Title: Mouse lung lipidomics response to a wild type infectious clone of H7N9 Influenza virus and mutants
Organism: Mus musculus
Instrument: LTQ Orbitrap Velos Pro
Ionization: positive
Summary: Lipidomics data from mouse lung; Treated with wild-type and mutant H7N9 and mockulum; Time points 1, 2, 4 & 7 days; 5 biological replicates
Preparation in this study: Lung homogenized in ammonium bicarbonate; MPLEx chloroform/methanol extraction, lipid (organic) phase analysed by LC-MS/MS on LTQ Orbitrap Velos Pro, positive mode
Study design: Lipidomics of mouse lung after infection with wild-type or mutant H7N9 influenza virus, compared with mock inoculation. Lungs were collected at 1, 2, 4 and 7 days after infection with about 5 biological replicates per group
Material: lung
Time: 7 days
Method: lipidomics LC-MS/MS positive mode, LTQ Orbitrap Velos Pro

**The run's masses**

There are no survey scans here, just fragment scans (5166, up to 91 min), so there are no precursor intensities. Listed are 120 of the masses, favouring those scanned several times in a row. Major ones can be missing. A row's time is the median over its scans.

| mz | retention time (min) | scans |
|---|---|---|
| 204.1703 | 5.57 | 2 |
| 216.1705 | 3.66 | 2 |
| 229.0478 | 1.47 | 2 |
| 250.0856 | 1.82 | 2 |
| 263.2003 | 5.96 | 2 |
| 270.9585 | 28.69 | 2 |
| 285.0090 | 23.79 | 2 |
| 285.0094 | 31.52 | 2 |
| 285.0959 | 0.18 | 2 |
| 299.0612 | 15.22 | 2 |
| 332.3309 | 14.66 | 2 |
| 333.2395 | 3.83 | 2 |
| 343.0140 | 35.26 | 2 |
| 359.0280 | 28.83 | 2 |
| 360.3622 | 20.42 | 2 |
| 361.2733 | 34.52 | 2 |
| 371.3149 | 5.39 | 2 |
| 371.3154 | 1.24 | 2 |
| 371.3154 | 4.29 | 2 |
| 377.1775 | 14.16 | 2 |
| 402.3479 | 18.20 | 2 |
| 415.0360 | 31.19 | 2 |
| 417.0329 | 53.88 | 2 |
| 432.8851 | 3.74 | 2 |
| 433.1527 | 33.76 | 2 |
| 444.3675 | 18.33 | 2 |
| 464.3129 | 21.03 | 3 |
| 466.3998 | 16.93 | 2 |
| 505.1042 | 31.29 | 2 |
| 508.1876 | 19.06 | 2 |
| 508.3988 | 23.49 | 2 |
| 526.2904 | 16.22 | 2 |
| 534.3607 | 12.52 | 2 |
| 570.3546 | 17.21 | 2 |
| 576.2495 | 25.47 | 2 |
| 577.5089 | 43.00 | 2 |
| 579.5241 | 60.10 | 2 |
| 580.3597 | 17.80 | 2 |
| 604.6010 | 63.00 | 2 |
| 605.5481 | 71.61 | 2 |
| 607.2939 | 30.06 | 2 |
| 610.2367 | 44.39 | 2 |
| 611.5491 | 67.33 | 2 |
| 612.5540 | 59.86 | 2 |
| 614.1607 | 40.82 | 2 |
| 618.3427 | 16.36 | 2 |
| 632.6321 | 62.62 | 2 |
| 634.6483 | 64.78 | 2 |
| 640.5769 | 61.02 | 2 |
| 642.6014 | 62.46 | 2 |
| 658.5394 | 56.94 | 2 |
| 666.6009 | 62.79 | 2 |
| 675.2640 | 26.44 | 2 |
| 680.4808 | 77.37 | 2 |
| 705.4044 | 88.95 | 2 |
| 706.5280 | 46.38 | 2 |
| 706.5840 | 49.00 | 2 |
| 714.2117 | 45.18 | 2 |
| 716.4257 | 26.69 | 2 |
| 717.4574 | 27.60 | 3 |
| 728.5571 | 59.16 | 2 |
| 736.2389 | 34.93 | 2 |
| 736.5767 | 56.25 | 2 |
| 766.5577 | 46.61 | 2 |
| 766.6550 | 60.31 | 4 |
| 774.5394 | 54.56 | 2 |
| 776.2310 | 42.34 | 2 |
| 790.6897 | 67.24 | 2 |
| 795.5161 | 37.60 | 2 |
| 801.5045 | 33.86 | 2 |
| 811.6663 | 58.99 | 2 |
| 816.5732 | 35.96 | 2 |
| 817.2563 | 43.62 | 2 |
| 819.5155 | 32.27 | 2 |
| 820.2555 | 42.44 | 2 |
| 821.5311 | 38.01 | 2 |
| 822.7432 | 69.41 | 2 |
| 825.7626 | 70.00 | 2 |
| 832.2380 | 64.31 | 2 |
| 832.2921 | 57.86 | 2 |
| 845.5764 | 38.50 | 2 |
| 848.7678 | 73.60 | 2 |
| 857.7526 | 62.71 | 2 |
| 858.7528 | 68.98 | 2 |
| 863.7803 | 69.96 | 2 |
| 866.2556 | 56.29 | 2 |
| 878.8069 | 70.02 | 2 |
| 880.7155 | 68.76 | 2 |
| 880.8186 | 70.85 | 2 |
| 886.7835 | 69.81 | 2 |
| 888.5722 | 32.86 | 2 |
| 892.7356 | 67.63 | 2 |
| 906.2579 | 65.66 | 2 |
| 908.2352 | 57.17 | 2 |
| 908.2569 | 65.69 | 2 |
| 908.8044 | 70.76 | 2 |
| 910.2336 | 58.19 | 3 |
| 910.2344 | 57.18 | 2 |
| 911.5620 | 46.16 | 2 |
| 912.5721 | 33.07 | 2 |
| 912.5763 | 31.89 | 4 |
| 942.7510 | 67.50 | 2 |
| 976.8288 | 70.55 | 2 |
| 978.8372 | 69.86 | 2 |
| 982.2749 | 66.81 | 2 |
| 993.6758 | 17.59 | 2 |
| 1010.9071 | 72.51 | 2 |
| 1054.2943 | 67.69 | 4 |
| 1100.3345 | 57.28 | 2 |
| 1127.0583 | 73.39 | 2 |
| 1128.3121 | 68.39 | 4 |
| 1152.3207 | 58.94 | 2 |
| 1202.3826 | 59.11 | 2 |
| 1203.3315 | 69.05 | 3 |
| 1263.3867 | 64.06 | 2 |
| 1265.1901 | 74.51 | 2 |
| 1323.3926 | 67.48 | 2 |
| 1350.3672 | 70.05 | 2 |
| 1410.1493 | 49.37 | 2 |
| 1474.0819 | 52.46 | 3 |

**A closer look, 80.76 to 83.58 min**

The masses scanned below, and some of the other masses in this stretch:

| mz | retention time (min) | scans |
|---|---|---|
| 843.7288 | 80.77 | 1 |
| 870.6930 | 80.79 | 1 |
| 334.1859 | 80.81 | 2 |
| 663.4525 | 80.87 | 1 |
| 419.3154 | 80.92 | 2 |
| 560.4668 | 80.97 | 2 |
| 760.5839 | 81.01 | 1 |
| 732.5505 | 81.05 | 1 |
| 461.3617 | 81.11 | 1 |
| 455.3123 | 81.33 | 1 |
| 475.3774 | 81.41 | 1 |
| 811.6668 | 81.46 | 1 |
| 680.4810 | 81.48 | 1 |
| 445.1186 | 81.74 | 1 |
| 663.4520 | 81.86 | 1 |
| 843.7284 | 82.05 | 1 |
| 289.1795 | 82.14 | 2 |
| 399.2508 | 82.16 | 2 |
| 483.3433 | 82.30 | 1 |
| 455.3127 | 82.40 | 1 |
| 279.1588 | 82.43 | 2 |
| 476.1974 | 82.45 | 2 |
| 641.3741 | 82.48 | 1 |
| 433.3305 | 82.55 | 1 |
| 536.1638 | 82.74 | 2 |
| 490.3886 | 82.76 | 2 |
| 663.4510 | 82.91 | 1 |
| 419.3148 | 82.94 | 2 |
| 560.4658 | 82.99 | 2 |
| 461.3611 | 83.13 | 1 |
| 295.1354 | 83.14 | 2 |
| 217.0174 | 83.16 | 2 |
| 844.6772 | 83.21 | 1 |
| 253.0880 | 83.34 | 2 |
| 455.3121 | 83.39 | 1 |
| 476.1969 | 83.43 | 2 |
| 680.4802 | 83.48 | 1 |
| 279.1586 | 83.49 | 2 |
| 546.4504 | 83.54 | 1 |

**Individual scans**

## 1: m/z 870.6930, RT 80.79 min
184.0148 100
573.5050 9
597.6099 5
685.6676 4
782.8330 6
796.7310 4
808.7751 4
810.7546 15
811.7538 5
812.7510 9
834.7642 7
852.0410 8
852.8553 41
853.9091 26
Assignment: A weak lead: PC 42:2, C50H97NO8P, [M]+.
Peak assignments:
184.0148 C7H7NO3P+
685.6676 C43H89O5+ (C7H8NO3P lost)

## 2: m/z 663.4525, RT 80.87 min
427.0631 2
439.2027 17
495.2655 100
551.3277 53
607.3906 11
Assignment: [M+H]+ of C42H63O4P, probably Tris(2,4-di-tert-butylphenyl)phosphate, CC(C)(C)c1ccc(OP(=O)(Oc2ccc(C(C)(C)C)cc2C(C)(C)C)Oc2ccc(C(C)(C)C)cc2C(C)(C)C)c(C(C)(C)C)c1. Likely class: Organic phosphoric acids and derivatives.
Peak assignments:
439.2027 C26H32O4P+
495.2655 C30H40O4P+ (C12H24 lost)
551.3277 C34H48O4P+ (C8H16 lost)
607.3906 C38H56O4P+ (C4H8 lost)
Structure candidates for C42H63O4P [M+H]+, most likely first:
Tris(2,4-di-tert-butylphenyl)phosphate, CC(C)(C)c1ccc(OP(=O)(Oc2ccc(C(C)(C)C)cc2C(C)(C)C)Oc2ccc(C(C)(C)C)cc2C(C)(C)C)c(C(C)(C)C)c1 0.80
tris(3,5-ditert-butylphenyl) phosphate, CC(C)(C)c1cc(OP(=O)(Oc2cc(C(C)(C)C)cc(C(C)(C)C)c2)Oc2cc(C(C)(C)C)cc(C(C)(C)C)c2)cc(C(C)(C)C)c1 0.04
something else 0.16

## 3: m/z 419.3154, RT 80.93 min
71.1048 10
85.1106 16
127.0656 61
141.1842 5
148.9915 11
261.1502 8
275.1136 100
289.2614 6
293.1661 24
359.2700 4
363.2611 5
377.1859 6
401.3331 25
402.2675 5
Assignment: Best ion formula, uncertain: C26H43O4+. A better scan would help confirm this. Much of the strong signal is not assigned to this ion.

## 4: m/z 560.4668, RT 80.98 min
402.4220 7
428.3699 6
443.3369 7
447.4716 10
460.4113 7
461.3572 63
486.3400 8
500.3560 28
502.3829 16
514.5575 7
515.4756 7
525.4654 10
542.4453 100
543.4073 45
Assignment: Ion formula C35H62NO4+; adduct and structure open. A better scan would help confirm this. Much of the strong signal is not assigned to this ion.

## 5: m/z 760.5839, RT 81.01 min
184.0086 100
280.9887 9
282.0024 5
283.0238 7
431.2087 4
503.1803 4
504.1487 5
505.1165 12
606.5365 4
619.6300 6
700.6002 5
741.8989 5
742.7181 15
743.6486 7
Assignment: Ion formula C42H83NO8P+; adduct and structure open.

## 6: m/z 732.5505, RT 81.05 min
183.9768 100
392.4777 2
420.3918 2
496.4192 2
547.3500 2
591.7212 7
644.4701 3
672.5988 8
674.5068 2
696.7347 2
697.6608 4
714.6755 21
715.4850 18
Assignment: Best ion formula, uncertain: C40H79NO8P+. A better scan would help confirm this.

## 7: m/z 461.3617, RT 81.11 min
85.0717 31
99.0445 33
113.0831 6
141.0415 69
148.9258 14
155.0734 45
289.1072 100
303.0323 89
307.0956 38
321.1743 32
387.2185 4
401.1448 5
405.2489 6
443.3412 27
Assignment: Ion formula C29H49O4+; adduct and structure open. A better scan would help confirm this. Much of the strong signal is not assigned to this ion.

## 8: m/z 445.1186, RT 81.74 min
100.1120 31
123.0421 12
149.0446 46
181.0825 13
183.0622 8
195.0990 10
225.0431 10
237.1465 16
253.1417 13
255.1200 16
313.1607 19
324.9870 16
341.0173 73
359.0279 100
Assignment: By mass alone: 149.0446 C5H9O5+, 100.1120 C6H14N+.

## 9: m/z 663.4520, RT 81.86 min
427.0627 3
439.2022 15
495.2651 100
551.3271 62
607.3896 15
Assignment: [M+H]+ of C42H63O4P, probably Tris(2,4-di-tert-butylphenyl)phosphate, CC(C)(C)c1ccc(OP(=O)(Oc2ccc(C(C)(C)C)cc2C(C)(C)C)Oc2ccc(C(C)(C)C)cc2C(C)(C)C)c(C(C)(C)C)c1. Likely class: Organic phosphoric acids and derivatives.
Peak assignments:
439.2022 C26H32O4P+
495.2651 C30H40O4P+ (C12H24 lost)
551.3271 C34H48O4P+ (C8H16 lost)
607.3896 C38H56O4P+ (C4H8 lost)
Structure candidates for C42H63O4P [M+H]+, most likely first:
Tris(2,4-di-tert-butylphenyl)phosphate, CC(C)(C)c1ccc(OP(=O)(Oc2ccc(C(C)(C)C)cc2C(C)(C)C)Oc2ccc(C(C)(C)C)cc2C(C)(C)C)c(C(C)(C)C)c1 0.80
tris(3,5-ditert-butylphenyl) phosphate, CC(C)(C)c1cc(OP(=O)(Oc2cc(C(C)(C)C)cc(C(C)(C)C)c2)Oc2cc(C(C)(C)C)cc(C(C)(C)C)c2)cc(C(C)(C)C)c1 0.04
something else 0.16

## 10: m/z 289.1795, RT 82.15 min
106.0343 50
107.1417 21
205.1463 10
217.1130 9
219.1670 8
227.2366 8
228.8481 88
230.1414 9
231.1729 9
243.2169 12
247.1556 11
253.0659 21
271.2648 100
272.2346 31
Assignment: Best ion formula, uncertain: C18H25O3+. A better scan would help confirm this. Much of the strong signal is not assigned to this ion.

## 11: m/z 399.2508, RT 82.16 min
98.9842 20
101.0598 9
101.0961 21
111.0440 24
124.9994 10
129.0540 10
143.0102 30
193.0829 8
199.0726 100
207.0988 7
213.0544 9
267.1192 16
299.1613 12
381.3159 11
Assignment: Likely Tri(butoxyethyl)phosphate, CCCCOCCOP(=O)(OCCOCCCC)OCCOCCCC or a close isomer (C18H39O7P, [M+H]+). Likely class: Organic phosphoric acids and derivatives.
Peak assignments:
98.9842 H4O4P+
101.0598 C5H9O2+
101.0961 C6H13O+
111.0440 C6H7O2+
124.9994 C2H6O4P+
129.0540 C6H9O3+
143.0102 C2H8O5P+
199.0726 C6H16O5P+
299.1613 C12H28O6P+ (C6H12O lost)
Structure candidates for C18H39O7P [M+H]+, most likely first:
Tri(butoxyethyl)phosphate, CCCCOCCOP(=O)(OCCOCCCC)OCCOCCCC 0.41
something else 0.59

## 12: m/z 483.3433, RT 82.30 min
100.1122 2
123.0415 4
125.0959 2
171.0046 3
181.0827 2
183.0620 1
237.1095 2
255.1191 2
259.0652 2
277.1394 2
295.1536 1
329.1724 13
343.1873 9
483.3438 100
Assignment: Likely formula C29H48O4 ([M+Na]+, ion C29H48NaO4+). Likely class: Benzene and substituted derivatives.
Peak assignments:
123.0415 C5H8NaO2+
125.0959 C8H13O+
181.0827 C8H14NaO3+
183.0620 C7H12NaO4+
237.1095 C11H18NaO4+
329.1724 C18H26NaO4+ (C11H22 lost)
343.1873 C19H28NaO4+ (C10H20 lost)
483.3438 precursor
Structure candidates for C29H48O4 [M+Na]+, most likely first:
Lexacalcitol, C=C1C(=CC=C2CCCC3(C)C2CCC3C(C)OCCCC(O)(CC)CC)CC(O)CC1O 0.25
1-O-decyl 2-O-undecyl benzene-1,2-dicarboxylate, CCCCCCCCCCCOC(=O)c1ccccc1C(=O)OCCCCCCCCCC 0.09
1-O-decyl 2-O-(9-methyldecyl) benzene-1,2-dicarboxylate, CCCCCCCCCCOC(=O)c1ccccc1C(=O)OCCCCCCCCC(C)C 0.05
2-O-(8-methylnonyl) 1-O-undecyl benzene-1,2-dicarboxylate, CCCCCCCCCCCOC(=O)c1ccccc1C(=O)OCCCCCCCC(C)C 0.05
2-O-decan-2-yl 1-O-undecyl benzene-1,2-dicarboxylate, CCCCCCCCCCCOC(=O)c1ccccc1C(=O)OC(C)CCCCCCCC 0.05
something else 0.51

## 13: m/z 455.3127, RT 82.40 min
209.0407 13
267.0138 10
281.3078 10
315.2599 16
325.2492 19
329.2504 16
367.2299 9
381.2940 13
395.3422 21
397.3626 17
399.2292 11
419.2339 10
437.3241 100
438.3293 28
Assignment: Best ion formula, uncertain: C27H44NaO4+. A better scan would help confirm this.

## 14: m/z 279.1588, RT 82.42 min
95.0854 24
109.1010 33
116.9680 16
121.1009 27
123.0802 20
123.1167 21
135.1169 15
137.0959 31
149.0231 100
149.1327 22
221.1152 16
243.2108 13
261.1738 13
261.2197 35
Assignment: Ion formula C16H23O4+; adduct and structure open. Likely class: Benzene and substituted derivatives.
Peak assignments:
95.0854 C7H11+ (C9H12O4 lost)
109.1010 C8H13+ (C8H10O4 lost)
121.1009 C9H13+ (C7H10O4 lost)
123.0802 C8H11O+ (C8H12O3 lost)
123.1167 C9H15+ (C7H8O4 lost)
135.1169 C10H15+ (C6H8O4 lost)
137.0959 C9H13O+ (C7H10O3 lost)
149.0231 C8H5O3+ (C8H18O lost)
149.1327 C11H17+ (C5H6O4 lost)
Structure candidates for C16H22O4 [M+H]+, most likely first:
Dibutyl phthalate, CCCCOC(=O)c1ccccc1C(=O)OCCCC 0.10
something else 0.90

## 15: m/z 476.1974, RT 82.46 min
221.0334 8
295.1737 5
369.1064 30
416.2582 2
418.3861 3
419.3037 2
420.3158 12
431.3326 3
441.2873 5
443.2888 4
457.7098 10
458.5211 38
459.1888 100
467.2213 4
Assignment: Likely siloxane background ion. A better scan would help confirm this.

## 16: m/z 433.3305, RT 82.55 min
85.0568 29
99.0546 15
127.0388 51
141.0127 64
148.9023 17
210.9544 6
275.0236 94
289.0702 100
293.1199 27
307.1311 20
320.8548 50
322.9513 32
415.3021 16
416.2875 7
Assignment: Best ion formula, uncertain: C27H45O4+. This ion alone may not settle the call. Much of the strong signal is not assigned to this ion.

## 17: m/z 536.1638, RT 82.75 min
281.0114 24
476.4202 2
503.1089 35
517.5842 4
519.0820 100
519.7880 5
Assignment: Likely siloxane background ion. A better scan would help confirm this.

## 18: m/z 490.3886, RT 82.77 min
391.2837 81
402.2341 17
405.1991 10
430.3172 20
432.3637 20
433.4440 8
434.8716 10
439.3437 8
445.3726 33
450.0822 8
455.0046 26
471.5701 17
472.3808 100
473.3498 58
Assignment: Ion formula C30H52NO4+; adduct and structure open.

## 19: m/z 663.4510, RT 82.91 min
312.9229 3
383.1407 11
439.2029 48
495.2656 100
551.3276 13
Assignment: Likely Tris(2,4-di-tert-butylphenyl)phosphate, CC(C)(C)c1ccc(OP(=O)(Oc2ccc(C(C)(C)C)cc2C(C)(C)C)Oc2ccc(C(C)(C)C)cc2C(C)(C)C)c(C(C)(C)C)c1 or a close isomer (C42H63O4P, [M+H]+). Likely class: Organic phosphoric acids and derivatives.
Peak assignments:
383.1407 C22H24O4P+
439.2029 C26H32O4P+
495.2656 C30H40O4P+ (C12H24 lost)
551.3276 C34H48O4P+ (C8H16 lost)
Structure candidates for C42H63O4P [M+H]+, most likely first:
Tris(2,4-di-tert-butylphenyl)phosphate, CC(C)(C)c1ccc(OP(=O)(Oc2ccc(C(C)(C)C)cc2C(C)(C)C)Oc2ccc(C(C)(C)C)cc2C(C)(C)C)c(C(C)(C)C)c1 0.43
tris(3,5-ditert-butylphenyl) phosphate, CC(C)(C)c1cc(OP(=O)(Oc2cc(C(C)(C)C)cc(C(C)(C)C)c2)Oc2cc(C(C)(C)C)cc(C(C)(C)C)c2)cc(C(C)(C)C)c1 0.03
something else 0.54

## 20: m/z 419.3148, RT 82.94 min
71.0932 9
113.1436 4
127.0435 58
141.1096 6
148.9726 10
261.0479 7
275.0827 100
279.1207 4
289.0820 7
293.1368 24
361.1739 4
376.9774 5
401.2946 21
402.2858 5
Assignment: Best ion formula, uncertain: C26H43O4+. A better scan would help confirm this. Much of the strong signal is not assigned to this ion.

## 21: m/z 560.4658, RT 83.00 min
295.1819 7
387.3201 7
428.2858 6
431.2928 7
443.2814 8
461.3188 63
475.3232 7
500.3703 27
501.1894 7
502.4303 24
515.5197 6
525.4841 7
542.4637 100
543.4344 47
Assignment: Best ion formula, uncertain: C35H62NO4+.

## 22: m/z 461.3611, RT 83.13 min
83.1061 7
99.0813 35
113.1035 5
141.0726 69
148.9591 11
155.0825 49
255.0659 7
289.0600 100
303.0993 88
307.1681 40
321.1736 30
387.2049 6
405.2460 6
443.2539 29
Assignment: Ion formula C29H49O4+; adduct and structure open. A better scan would help confirm this. Much of the strong signal is not assigned to this ion.

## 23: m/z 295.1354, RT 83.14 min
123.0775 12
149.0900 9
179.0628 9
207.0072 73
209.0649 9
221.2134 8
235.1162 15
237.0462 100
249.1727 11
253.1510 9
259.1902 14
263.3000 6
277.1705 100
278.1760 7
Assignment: Likely siloxane background ion. A better scan would help confirm this.

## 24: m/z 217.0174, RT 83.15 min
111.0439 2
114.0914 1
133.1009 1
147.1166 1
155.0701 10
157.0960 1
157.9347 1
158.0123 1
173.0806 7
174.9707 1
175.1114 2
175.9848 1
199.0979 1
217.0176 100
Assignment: Precursor loses C3H6 to 174.9707. By mass alone: 111.0439 C6H7O2+.

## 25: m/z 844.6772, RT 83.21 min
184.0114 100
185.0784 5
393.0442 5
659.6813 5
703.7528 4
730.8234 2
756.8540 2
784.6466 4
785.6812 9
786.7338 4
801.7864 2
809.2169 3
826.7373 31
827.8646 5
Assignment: Best ion formula, uncertain: C48H95NO8P+.

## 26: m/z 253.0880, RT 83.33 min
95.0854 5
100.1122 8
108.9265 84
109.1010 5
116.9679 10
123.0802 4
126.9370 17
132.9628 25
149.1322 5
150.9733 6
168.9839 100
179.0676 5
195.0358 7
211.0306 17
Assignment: By mass alone: 109.1010 C8H13+.

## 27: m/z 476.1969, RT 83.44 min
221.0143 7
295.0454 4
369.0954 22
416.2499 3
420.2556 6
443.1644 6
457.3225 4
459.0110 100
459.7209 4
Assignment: Likely siloxane background ion. A better scan would help confirm this.

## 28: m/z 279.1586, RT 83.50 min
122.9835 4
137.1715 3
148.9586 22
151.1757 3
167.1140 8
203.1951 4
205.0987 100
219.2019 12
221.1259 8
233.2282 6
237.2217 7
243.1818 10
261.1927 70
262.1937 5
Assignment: Ion formula C16H23O4+; adduct and structure open. A better scan would help confirm this. Much of the strong signal is not assigned to this ion.

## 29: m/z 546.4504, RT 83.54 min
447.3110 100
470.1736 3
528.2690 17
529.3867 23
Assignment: Best ion formula, uncertain: C34H60NO4+. A better scan would help confirm this. Much of the strong signal is not assigned to this ion.

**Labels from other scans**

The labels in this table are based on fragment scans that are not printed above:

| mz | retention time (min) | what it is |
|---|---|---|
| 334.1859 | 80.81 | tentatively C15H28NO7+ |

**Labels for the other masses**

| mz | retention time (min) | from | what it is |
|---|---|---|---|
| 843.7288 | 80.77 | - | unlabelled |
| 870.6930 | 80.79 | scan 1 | tentatively PC 42:2, C50H97NO8P [M]+ |
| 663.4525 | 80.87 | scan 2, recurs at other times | likely Tris(2,4-di-tert-butylphenyl)phosphate, C42H63O4P [M+H]+, usually a lab contaminant (perhaps background, or a peak's tail) |
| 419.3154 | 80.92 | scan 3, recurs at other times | tentatively C26H43O4+ (the spectrum may be mixed) (perhaps background, or a peak's tail) |
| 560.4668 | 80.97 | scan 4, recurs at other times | probably C35H62NO4+ (the spectrum may be mixed) (perhaps background, or a peak's tail) |
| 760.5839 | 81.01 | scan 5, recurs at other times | probably C42H83NO8P+ (perhaps background, or a peak's tail) |
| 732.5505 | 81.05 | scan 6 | tentatively C40H79NO8P+ |
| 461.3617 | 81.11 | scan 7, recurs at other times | probably C29H49O4+ (the spectrum may be mixed) (perhaps background, or a peak's tail) |
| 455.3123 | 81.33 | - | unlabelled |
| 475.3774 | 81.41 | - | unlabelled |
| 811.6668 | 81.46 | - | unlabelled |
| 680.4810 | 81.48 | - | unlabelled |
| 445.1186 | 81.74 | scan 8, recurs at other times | unlabelled (perhaps background, or a peak's tail) |
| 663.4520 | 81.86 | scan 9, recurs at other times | likely Tris(2,4-di-tert-butylphenyl)phosphate, C42H63O4P [M+H]+, usually a lab contaminant (perhaps background, or a peak's tail) |
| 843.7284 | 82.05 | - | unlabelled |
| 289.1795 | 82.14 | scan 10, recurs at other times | tentatively C18H25O3+ (the spectrum may be mixed) (perhaps background, or a peak's tail) |
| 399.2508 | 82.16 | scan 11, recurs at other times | likely Tri(butoxyethyl)phosphate or an isomer, C18H39O7P [M+H]+, usually a lab contaminant (perhaps background, or a peak's tail) |
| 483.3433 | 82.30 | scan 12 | probably C29H48O4 [M+Na]+ |
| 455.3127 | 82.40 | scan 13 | tentatively C27H44NaO4+ |
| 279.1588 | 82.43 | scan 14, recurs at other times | C16H23O4+ (perhaps background, or a peak's tail) |
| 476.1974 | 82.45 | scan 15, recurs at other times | probably a siloxane background ion (perhaps background, or a peak's tail) |
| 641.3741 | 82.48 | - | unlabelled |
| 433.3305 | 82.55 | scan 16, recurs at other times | tentatively C27H45O4+ (the spectrum may be mixed) (perhaps background, or a peak's tail) |
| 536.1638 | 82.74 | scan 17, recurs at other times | probably a siloxane background ion (perhaps background, or a peak's tail) |
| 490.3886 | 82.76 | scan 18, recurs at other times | probably C30H52NO4+ (perhaps background, or a peak's tail) |
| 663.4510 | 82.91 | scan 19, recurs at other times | likely Tris(2,4-di-tert-butylphenyl)phosphate or an isomer, C42H63O4P [M+H]+, usually a lab contaminant (perhaps background, or a peak's tail) |
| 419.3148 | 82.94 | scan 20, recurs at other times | tentatively C26H43O4+ (the spectrum may be mixed) (perhaps background, or a peak's tail) |
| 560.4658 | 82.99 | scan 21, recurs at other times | tentatively C35H62NO4+ (perhaps background, or a peak's tail) |
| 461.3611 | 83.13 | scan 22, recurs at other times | probably C29H49O4+ (the spectrum may be mixed) (perhaps background, or a peak's tail) |
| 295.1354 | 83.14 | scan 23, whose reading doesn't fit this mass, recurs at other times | unlabelled (perhaps background, or a peak's tail) |
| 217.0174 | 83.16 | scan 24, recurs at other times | unlabelled (perhaps background, or a peak's tail) |
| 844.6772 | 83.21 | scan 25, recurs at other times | tentatively C48H95NO8P+ (perhaps background, or a peak's tail) |
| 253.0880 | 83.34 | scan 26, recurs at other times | unlabelled (perhaps background, or a peak's tail) |
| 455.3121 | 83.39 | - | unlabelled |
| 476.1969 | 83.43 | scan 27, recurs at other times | probably a siloxane background ion (perhaps background, or a peak's tail) |
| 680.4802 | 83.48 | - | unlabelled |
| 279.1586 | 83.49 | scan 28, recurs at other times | probably C16H23O4+ (the spectrum may be mixed) (perhaps background, or a peak's tail) |
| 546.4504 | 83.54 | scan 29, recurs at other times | tentatively C34H60NO4+ (the spectrum may be mixed) (perhaps background, or a peak's tail) |